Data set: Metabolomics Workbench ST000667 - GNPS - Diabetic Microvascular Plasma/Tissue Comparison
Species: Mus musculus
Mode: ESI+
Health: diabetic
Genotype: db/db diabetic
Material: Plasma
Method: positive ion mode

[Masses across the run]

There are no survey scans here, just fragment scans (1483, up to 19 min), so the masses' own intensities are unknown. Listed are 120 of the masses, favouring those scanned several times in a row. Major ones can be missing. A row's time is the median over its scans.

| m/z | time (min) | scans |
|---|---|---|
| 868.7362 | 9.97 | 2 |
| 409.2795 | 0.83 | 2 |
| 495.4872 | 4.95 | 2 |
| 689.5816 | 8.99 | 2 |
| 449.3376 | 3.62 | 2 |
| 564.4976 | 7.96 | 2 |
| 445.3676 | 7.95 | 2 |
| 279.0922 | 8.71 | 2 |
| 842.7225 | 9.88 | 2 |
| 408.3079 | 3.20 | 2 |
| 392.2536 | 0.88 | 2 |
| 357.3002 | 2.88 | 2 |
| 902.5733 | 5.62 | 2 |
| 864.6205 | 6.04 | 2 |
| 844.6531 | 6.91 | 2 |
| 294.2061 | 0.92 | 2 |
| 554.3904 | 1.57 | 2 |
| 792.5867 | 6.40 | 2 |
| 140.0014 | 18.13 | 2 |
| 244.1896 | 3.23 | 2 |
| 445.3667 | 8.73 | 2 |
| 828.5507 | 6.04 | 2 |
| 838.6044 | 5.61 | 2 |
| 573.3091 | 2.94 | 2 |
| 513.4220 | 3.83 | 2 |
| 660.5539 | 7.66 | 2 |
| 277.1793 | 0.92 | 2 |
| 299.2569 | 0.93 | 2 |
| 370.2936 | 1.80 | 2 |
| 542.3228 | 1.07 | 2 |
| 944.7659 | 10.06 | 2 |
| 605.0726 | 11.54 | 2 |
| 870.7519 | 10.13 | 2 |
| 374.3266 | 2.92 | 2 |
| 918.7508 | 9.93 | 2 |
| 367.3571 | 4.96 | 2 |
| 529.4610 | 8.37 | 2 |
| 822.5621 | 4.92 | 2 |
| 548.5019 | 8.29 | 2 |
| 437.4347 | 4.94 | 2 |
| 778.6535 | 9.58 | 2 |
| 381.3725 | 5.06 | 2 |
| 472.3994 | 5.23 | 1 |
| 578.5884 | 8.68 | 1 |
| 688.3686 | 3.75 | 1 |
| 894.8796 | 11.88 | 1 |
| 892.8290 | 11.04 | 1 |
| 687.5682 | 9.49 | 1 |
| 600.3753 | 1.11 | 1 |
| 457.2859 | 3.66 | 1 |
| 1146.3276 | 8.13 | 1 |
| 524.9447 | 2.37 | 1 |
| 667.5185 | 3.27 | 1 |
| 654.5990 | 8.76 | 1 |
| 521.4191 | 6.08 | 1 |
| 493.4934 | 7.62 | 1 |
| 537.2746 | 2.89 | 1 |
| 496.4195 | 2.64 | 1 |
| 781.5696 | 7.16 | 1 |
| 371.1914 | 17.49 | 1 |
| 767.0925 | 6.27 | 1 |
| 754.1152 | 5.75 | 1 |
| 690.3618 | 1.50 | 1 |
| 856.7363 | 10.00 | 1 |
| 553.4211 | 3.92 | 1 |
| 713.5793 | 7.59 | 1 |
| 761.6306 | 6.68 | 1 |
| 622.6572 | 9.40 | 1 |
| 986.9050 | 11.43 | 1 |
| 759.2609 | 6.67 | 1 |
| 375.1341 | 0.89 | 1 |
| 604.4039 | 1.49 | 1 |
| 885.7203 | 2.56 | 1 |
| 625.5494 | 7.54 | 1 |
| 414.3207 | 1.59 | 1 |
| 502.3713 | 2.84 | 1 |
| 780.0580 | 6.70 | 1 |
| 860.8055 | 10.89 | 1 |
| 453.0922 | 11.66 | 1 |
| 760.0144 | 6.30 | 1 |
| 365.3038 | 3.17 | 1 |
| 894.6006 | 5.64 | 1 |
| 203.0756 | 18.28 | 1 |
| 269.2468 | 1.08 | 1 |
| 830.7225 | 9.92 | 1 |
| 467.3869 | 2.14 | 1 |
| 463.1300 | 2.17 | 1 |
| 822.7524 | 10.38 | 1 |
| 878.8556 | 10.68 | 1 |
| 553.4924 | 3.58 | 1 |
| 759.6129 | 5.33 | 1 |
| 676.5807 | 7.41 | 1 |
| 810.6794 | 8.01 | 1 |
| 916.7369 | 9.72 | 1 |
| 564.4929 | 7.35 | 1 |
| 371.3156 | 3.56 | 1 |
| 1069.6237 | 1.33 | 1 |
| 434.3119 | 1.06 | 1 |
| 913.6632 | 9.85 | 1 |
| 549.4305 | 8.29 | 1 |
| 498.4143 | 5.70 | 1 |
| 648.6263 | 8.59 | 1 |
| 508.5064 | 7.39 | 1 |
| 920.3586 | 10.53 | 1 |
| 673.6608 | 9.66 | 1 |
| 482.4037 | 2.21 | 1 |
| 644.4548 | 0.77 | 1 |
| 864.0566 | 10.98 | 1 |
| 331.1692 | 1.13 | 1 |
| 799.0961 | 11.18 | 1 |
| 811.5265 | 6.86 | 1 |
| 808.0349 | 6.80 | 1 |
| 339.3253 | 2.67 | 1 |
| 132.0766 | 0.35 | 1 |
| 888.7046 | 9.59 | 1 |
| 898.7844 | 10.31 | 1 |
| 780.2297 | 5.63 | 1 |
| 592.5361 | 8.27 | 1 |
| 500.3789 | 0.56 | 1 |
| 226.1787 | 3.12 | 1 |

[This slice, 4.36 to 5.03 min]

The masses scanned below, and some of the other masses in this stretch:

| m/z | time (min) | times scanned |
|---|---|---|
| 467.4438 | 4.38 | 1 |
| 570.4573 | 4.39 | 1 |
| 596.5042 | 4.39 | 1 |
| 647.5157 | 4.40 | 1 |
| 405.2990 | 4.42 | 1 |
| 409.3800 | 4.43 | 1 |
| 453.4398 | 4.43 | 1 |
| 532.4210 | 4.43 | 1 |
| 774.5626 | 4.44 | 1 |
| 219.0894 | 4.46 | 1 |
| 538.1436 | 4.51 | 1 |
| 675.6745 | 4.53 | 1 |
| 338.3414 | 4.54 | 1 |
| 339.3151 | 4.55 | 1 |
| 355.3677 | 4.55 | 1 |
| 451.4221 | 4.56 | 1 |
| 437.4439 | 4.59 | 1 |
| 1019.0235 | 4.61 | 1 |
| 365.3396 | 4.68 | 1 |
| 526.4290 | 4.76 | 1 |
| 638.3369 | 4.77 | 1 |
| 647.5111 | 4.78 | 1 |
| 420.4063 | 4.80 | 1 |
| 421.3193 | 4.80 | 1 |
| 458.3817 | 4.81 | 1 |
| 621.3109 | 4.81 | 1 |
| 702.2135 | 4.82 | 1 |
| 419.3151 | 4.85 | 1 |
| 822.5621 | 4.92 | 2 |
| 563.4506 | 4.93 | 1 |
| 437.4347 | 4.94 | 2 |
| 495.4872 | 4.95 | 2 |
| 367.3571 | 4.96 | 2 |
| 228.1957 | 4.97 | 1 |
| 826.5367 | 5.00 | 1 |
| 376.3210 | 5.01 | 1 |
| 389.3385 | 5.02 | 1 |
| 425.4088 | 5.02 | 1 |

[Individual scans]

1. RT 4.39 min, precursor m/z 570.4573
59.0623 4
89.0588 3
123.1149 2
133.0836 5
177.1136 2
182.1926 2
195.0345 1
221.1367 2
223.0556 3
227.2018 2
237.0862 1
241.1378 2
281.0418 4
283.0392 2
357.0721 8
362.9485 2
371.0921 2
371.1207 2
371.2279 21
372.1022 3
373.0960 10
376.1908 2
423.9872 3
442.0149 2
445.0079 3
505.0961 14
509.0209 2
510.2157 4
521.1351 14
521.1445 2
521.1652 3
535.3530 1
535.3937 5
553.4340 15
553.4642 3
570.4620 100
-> Mass differences fit NH3 to 553.4340. Low-mass fragments fit 89.0588 C4H9O2+. No confident formula. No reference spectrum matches.

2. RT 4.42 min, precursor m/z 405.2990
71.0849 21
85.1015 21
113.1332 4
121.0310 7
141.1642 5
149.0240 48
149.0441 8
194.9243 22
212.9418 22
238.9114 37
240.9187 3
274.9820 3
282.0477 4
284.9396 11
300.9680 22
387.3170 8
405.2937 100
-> Low-mass fragments fit 141.1642 C10H21+, 113.1332 C8H17+, 85.1015 C6H13+, 71.0849 C5H11+. No confident formula. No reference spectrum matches.

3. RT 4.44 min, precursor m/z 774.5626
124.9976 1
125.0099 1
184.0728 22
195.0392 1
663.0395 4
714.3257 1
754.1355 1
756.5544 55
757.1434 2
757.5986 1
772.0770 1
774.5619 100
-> Probably PC 34:2;O, C42H80NO9P, as [M+H]+. Confidence 0.74.
Peak assignments:
  184.0728 C5H15NO4P+
  756.5544 C42H79NO8P+ loss of H2O
  774.5619 C42H81NO9P+ (precursor)

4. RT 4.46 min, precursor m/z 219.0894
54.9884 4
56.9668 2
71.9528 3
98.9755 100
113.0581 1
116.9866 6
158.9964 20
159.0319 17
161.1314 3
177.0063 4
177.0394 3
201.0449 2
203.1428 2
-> Reads as metal adduct ion. Confidence 0.71.

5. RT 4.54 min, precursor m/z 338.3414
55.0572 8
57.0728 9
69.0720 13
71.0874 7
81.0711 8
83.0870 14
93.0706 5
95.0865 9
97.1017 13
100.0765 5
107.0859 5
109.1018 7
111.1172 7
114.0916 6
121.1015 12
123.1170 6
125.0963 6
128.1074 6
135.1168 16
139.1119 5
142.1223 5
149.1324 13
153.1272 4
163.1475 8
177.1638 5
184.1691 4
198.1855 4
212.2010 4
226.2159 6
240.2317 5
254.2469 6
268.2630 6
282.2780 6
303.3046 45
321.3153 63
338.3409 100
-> Tentatively the lipid FA 22:1 amide (C22H43NO, [M+H]+). Confidence 0.51.
Peak assignments:
  93.0706 C7H9+
  95.0865 C7H11+
  97.1017 C7H13+
  100.0765 C5H10NO+
  107.0859 C8H11+
  109.1018 C8H13+
  111.1172 C8H15+
  114.0916 C6H12NO+
  121.1015 C9H13+
  123.1170 C9H15+
  125.0963 C8H13O+
  128.1074 C7H14NO+
  135.1168 C10H15+
  139.1119 C9H15O+
  142.1223 C8H16NO+
  149.1324 C11H17+
  153.1272 C10H17O+
  163.1475 C12H19+
  177.1638 C13H21+
  184.1691 C11H22NO+
  198.1855 C12H24NO+
  212.2010 C13H26NO+
  226.2159 C14H28NO+
  240.2317 C15H30NO+ loss of C7H14
  254.2469 C16H32NO+ loss of C6H12
  268.2630 C17H34NO+ loss of C5H10
  282.2780 C18H36NO+ loss of C4H8
  303.3046 C22H39+ loss of H2O + NH3
  321.3153 C22H41O+ loss of NH3
  338.3409 C22H44NO+ (precursor)

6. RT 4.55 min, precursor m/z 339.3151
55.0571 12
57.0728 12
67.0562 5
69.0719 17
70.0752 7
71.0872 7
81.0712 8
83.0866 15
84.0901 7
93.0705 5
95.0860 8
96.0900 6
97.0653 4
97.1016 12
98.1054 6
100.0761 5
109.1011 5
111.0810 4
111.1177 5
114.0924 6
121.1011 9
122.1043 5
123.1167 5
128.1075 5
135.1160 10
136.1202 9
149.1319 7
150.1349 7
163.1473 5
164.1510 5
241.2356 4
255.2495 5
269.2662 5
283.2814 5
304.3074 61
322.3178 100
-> Low-mass fragments fit 128.1075 C7H14NO+, 121.1011 C9H13+, 114.0924 C6H12NO+, 100.0761 C5H10NO+, 97.1016 C7H13+, 95.0860 C7H11+, 93.0705 C7H9+, 83.0866 C6H11+. No confident formula. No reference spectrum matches.

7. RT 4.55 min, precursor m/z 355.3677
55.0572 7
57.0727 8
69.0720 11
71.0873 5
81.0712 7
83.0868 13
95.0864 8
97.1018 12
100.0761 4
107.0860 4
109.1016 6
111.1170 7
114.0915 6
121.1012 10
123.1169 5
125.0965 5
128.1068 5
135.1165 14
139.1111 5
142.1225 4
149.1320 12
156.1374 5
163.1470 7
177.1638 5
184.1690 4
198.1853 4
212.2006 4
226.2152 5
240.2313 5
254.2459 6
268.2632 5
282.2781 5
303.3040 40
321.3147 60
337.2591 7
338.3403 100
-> Appears at about the same time as scan 5, and together they fit one molecule, C22H43NO, as [M+H]+ there and [M+NH4]+ here. So this ion is probably C22H47N2O+.
Peak assignments:
  95.0864 C7H11+
  97.1018 C7H13+
  100.0761 C5H10NO+
  107.0860 C8H11+
  109.1016 C8H13+
  111.1170 C8H15+
  114.0915 C6H12NO+
  121.1012 C9H13+
  123.1169 C9H15+
  125.0965 C8H13O+
  128.1068 C7H14NO+
  135.1165 C10H15+
  139.1111 C9H15O+
  142.1225 C8H16NO+
  149.1320 C11H17+
  156.1374 C9H18NO+
  177.1638 C13H21+
  198.1853 C12H24NO+
  212.2006 C13H26NO+
  226.2152 C14H28NO+
  240.2313 C15H30NO+
  268.2632 C17H34NO+ loss of C5H13N
  282.2781 C18H36NO+ loss of C4H11N
  338.3403 C22H44NO+ loss of NH3

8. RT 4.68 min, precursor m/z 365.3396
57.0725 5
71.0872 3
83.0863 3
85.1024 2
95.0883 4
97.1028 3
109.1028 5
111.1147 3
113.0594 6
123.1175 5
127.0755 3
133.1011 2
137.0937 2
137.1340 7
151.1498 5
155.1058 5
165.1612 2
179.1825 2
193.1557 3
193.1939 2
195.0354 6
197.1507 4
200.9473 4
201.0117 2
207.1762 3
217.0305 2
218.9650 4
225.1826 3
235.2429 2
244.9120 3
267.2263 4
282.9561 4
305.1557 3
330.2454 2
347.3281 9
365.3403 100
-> Low-mass fragments fit 133.1011 C10H13+, 123.1175 C9H15+, 83.0863 C6H11+. No confident formula. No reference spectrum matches.

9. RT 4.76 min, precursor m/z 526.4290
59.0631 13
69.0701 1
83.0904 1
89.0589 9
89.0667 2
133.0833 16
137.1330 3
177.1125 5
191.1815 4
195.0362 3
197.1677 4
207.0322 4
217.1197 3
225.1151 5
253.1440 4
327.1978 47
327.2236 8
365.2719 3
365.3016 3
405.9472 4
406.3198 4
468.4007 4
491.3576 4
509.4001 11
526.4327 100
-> Ion formula probably C27H60NO8+. The call may need more than this one scan.

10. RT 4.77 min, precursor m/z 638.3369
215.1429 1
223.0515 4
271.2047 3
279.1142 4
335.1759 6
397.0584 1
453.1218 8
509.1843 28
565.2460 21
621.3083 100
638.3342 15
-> Ion formula probably C33H54NO7P2+. Confidence 0.59.
Structure candidates for C33H50O7P2 [M+NH4]+, most likely first:
  0.39 CC(C)(C)c1ccc(OP2OCC3(CO2)COP(=O)(Oc2ccc(C(C)(C)C)cc2C(C)(C)C)OC3)c(C(C)(C)C)c1
  0.61 none of these
Peak assignments:
  279.1142 C15H20O3P+
  453.1218 C21H27O7P2+
  509.1843 C25H35O7P2+
  565.2460 C29H43O7P2+ loss of C4H11N
  621.3083 C33H51O7P2+ loss of NH3
  638.3342 C33H54NO7P2+ (precursor)

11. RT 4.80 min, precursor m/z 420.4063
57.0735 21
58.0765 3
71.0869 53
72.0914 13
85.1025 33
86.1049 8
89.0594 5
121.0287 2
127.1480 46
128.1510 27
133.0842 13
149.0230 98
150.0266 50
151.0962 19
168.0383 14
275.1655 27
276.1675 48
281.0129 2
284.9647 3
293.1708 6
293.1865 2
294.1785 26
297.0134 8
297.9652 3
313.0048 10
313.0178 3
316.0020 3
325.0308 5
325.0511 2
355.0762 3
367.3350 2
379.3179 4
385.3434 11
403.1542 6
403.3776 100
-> Ion C24H54NO4+, likely [M+NH4]+ of C24H50O4; structure open.

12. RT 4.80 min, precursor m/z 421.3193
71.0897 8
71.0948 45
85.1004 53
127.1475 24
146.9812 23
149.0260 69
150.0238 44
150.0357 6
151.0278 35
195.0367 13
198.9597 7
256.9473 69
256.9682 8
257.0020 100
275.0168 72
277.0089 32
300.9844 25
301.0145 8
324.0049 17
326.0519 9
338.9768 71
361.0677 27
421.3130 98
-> Low-mass fragments fit 127.1475 C9H19+, 85.1004 C6H13+. No confident formula. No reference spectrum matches.

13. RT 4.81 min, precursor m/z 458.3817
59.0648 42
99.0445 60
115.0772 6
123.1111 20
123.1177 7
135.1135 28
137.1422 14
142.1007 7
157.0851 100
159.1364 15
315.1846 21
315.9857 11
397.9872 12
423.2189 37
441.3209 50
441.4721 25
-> Low-mass fragments fit 123.1177 C9H15+, 99.0445 C5H7O2+. No confident formula. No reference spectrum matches.

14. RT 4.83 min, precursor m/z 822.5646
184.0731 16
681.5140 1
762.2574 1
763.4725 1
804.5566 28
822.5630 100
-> Probably PC 38:6;O, C46H80NO9P, as [M+H]+. Confidence 0.82.
Peak assignments:
  184.0731 C5H15NO4P+
  804.5566 C46H79NO8P+ loss of H2O
  822.5630 C46H81NO9P+ (precursor)

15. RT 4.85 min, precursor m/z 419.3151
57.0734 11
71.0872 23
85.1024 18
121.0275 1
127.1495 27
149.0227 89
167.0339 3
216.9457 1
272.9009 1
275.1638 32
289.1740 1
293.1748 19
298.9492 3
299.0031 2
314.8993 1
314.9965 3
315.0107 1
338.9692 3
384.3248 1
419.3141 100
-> Ion C26H43O4+, likely [M+H]+ of C26H42O4; structure open. Confidence 0.82. Class: Benzene and substituted derivatives. A better scan would help confirm this.
Structure candidates for C26H42O4 [M+H]+, most likely first:
  0.10 Diisononyl phthalate, CC(C)CCCCCCOC(=O)c1ccccc1C(=O)OCCCCCCC(C)C
  0.10 Bis(3,5,5-trimethylhexyl) phthalate, CC(CCOC(=O)c1ccccc1C(=O)OCCC(C)CC(C)(C)C)CC(C)(C)C
  0.06 Dinonyl phthalate, CCCCCCCCCOC(=O)c1ccccc1C(=O)OCCCCCCCCC
  0.74 none of these
Peak assignments:
  149.0227 C8H5O3+
  275.1638 C17H23O3+
  293.1748 C17H25O4+
  419.3141 C26H43O4+ (precursor)

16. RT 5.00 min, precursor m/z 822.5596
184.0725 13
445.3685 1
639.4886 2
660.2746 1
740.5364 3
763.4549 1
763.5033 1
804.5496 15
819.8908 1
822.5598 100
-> Probably PC 38:6;O, C46H80NO9P, as [M+H]+. Confidence 0.80.
Peak assignments:
  184.0725 C5H15NO4P+
  639.4886 C41H68O3P+
  740.5364 C45H75NO5P+
  804.5496 C46H79NO8P+ loss of H2O
  822.5598 C46H81NO9P+ (precursor)

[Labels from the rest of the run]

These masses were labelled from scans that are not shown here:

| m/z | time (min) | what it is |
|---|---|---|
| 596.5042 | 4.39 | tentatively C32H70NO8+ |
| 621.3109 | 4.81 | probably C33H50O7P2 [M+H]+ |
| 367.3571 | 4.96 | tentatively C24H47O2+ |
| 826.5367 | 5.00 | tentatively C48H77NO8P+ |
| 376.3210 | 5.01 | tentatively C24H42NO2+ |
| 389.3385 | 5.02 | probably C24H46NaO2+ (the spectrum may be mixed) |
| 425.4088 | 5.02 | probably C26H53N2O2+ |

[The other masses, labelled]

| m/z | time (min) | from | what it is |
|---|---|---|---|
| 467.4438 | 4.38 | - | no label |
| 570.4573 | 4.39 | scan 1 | no label |
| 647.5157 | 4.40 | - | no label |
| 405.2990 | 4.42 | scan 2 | no label |
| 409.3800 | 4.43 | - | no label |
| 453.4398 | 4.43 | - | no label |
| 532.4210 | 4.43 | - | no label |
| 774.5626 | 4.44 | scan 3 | likely PC 34:2;O, C42H80NO9P [M+H]+ |
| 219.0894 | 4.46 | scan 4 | probably a metal adduct ion |
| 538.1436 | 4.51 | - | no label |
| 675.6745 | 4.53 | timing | probably [2M+H]+ of the molecule that gives 338.3414 (tentatively FA 22:1 amide), usually a lab contaminant |
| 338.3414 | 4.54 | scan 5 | tentatively FA 22:1 amide, C22H43NO [M+H]+, usually a lab contaminant |
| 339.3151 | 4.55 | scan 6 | no label |
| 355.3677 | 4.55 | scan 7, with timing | probably [M+NH4]+ of the molecule that gives 338.3414 (tentatively FA 22:1 amide), usually a lab contaminant |
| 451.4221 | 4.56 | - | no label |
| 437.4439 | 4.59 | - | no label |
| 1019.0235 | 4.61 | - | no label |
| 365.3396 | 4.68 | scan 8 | no label |
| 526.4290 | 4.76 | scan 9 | tentatively C27H60NO8+ |
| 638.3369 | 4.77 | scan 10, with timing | probably [M+NH4]+ of the molecule that gives 621.3109 (C33H50O7P2) |
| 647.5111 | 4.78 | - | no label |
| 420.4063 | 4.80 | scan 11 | probably C24H50O4 [M+NH4]+ |
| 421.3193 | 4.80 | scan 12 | no label |
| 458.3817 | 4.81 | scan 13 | no label |
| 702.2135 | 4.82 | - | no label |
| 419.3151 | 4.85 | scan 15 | probably C26H42O4 [M+H]+ |
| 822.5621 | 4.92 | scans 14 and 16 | likely PC 38:6;O, C46H80NO9P [M+H]+ |
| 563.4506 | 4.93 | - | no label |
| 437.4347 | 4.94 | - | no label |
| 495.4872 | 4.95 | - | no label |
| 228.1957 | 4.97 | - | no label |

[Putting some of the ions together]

- At 4.54 min, 3 masses probably come from one molecule, tentatively FA 22:1 amide (C22H43NO), usually a lab contaminant: 338.3414 [M+H]+, 355.3677 [M+NH4]+ and 675.6745 [2M+H]+.
- At 4.81 min, 2 masses probably come from one molecule, C33H50O7P2: 621.3109 [M+H]+ and 638.3369 [M+NH4]+.